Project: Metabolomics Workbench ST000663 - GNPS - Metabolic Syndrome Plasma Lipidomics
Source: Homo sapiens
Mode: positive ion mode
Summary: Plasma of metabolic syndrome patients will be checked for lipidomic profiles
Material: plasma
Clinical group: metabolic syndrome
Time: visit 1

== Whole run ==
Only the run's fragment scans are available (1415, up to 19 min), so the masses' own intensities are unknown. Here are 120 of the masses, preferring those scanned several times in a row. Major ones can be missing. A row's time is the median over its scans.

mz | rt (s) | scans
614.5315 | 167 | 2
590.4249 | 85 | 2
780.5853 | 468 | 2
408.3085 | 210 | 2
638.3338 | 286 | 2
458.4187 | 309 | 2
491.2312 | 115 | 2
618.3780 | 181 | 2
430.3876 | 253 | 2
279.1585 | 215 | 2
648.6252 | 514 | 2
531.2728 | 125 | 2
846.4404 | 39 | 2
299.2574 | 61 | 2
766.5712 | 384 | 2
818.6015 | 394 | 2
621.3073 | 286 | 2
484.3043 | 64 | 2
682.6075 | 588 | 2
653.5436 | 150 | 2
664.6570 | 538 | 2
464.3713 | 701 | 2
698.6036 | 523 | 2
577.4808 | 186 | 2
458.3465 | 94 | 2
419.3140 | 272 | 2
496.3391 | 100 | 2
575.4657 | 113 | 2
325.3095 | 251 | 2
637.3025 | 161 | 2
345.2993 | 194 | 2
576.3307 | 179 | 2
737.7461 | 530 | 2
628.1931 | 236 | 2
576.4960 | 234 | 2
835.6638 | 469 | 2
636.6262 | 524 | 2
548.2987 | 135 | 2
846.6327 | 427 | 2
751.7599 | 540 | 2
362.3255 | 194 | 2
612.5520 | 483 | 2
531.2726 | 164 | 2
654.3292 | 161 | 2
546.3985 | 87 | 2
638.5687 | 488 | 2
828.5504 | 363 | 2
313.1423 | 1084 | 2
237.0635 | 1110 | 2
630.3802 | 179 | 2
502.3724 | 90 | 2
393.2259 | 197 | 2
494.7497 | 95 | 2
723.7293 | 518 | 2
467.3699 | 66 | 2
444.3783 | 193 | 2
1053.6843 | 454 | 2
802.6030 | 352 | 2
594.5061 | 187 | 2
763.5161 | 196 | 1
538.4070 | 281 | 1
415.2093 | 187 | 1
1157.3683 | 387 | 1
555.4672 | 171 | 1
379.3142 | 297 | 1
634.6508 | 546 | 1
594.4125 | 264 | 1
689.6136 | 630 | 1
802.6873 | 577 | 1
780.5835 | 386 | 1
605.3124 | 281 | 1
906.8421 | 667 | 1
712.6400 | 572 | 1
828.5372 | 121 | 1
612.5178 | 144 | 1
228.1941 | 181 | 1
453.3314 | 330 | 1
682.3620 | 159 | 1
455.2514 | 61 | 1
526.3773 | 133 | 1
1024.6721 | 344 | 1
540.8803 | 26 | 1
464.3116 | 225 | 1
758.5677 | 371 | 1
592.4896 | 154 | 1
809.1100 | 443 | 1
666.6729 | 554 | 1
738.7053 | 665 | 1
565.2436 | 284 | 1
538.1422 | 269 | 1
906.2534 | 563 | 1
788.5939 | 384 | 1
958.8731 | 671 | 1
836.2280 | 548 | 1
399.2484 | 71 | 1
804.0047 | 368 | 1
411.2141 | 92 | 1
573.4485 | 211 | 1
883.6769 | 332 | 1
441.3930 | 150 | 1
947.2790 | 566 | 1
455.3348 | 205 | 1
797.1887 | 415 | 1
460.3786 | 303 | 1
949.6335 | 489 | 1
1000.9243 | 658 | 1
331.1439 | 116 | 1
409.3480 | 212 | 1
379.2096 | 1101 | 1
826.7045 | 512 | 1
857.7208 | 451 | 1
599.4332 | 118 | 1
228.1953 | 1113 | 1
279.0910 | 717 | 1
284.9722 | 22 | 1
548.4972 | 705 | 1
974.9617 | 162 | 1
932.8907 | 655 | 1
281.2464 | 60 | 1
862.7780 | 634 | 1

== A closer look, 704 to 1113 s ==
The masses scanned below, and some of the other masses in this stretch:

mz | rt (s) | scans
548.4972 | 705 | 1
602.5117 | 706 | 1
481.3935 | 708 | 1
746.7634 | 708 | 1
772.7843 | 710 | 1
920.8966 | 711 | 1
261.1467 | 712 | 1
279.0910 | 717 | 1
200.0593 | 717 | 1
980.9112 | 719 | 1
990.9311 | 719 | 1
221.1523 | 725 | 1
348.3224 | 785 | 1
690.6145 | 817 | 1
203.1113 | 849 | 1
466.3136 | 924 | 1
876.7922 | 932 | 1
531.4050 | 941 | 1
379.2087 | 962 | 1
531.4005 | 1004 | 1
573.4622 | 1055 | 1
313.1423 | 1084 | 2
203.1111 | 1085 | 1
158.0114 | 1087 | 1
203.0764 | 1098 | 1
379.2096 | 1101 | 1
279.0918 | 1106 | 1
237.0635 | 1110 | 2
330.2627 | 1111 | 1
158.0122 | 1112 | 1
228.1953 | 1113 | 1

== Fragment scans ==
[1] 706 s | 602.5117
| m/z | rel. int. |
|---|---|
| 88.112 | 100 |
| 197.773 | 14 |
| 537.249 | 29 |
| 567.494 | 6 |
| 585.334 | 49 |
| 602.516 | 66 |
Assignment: Ion formula probably C38H68NO4+. Estimated probability 0.64.
Peak formulas, by exact mass: 88.112 = C5H14N+; 602.516 = precursor

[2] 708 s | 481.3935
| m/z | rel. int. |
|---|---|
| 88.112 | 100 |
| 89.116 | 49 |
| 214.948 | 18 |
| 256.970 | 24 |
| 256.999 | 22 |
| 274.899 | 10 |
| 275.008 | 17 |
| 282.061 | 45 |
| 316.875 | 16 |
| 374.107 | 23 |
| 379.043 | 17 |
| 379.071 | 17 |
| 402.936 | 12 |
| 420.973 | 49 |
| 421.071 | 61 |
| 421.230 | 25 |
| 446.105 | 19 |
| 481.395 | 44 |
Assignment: By mass alone: 88.112 C5H14N+.

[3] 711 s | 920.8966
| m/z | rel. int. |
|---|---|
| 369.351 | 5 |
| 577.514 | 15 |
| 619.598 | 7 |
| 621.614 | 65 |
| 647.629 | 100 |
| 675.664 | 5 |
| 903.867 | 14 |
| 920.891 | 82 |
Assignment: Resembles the [M+NH4]+ spectrum of TG O-58:2 (m/z 946.9161); the precursor differs by -C2H2. Formula C59H114O5, [M+NH4]+. Suggests C2H2 fewer. The link is tentative.
Peak formulas, by exact mass: 647.629 = C43H83O3+; 903.867 = C59H115O5+ loss of NH3; 920.891 = precursor

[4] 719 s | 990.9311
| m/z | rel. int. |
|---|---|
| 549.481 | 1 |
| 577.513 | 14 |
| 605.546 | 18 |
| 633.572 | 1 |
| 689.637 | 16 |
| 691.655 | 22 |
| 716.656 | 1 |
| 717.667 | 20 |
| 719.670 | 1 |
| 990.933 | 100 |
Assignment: Formula only (level 4): ion C63H124NO6+; adduct uncertain.
Peak formulas, by exact mass: 605.546 = C39H73O4+; 691.655 = C45H87O4+; 717.667 = C46H87NO4+•; 990.933 = precursor

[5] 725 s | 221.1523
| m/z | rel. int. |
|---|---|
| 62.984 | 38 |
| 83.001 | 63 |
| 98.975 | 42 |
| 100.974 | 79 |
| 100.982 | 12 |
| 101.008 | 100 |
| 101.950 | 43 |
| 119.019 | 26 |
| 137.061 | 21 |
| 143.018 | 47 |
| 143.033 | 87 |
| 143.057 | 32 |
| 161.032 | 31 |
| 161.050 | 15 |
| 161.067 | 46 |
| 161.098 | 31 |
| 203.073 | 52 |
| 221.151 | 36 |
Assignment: Ion formula probably C14H21O2+. This spectrum alone may not be enough to confirm it. Some main peaks are unassigned, so the spectrum may be mixed.

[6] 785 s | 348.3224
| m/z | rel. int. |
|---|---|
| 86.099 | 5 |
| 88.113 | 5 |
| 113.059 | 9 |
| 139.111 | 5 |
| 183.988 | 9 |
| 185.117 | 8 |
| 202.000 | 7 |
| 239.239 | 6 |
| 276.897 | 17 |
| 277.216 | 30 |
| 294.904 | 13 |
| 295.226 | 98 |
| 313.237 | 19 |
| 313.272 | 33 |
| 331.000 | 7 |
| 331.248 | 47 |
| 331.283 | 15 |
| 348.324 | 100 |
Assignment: Ion formula probably C23H42NO+. This spectrum alone may not be enough to confirm it. Some main peaks are unassigned, so the spectrum may be mixed.

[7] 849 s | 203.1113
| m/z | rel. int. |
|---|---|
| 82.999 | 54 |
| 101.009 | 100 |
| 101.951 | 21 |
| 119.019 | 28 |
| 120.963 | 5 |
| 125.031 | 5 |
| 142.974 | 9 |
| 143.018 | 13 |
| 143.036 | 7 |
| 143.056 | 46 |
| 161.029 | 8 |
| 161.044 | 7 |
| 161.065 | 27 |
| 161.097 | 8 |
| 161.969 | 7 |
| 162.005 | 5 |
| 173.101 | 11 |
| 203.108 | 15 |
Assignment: Neutral losses: CH2O to 173.101, C3H6 to 161.065.

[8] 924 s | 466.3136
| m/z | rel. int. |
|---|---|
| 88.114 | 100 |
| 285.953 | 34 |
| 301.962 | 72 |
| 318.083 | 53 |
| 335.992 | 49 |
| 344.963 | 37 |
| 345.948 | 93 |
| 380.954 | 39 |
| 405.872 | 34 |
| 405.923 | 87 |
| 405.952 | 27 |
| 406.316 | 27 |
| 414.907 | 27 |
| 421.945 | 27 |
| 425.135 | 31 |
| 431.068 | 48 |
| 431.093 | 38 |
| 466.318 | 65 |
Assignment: Ion formula probably C26H44NO6+. Some main peaks are unassigned, so the spectrum may be mixed.

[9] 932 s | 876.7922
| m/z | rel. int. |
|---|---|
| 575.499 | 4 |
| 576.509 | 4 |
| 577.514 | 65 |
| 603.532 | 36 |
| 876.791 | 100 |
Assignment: Ion formula probably C55H104NO6+. The selected precursor is its M+2 isotope peak.

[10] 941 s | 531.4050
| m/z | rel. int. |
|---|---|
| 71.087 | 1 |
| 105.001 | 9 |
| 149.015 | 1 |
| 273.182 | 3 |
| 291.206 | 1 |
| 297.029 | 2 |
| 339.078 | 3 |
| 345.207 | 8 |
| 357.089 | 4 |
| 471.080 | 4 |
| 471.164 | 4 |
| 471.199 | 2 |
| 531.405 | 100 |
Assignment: [M+H]+ of C30H58O5S; probably CCCCCCCCCCCCOC(=O)CCSCCC(=O)OCCCCCCC(O)CCCCC or a near isomer.

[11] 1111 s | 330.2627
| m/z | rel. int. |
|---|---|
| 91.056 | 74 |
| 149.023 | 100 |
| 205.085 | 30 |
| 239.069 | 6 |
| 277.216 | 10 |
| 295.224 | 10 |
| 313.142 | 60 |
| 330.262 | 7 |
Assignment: Composition C18H36NO4+; not identified further.

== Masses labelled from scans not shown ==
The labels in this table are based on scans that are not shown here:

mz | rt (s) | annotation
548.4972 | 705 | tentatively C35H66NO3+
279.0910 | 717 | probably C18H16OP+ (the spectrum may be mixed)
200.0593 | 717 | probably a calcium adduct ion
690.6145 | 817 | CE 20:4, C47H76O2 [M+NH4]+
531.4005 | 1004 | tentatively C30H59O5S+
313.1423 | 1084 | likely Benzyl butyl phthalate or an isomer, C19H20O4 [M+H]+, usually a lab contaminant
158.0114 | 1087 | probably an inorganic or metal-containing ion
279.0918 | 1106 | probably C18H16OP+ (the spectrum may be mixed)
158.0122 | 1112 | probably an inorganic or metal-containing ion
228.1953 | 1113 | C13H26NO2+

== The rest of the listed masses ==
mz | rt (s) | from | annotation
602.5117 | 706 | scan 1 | tentatively C38H68NO4+
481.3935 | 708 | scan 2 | unlabelled
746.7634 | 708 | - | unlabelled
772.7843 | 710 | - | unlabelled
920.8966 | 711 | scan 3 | probably C59H114O5 [M+NH4]+
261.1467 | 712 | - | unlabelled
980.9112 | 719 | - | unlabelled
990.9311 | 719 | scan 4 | C63H124NO6+
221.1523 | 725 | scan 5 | tentatively C14H21O2+ (the spectrum may be mixed)
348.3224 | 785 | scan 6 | tentatively C23H42NO+ (the spectrum may be mixed)
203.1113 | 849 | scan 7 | unlabelled
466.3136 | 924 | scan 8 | tentatively C26H44NO6+ (the spectrum may be mixed)
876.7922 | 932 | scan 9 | perhaps an isotope peak of C55H104NO6+
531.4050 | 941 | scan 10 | likely CCCCCCCCCCCCOC(=O)CCSCCC(=O)OCCCCCCC(O)CCCCC or an isomer, C30H58O5S [M+H]+, usually a lab contaminant
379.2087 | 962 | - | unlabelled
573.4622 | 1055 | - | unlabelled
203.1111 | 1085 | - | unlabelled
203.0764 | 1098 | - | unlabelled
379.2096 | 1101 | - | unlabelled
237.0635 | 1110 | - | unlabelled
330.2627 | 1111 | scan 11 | probably C18H36NO4+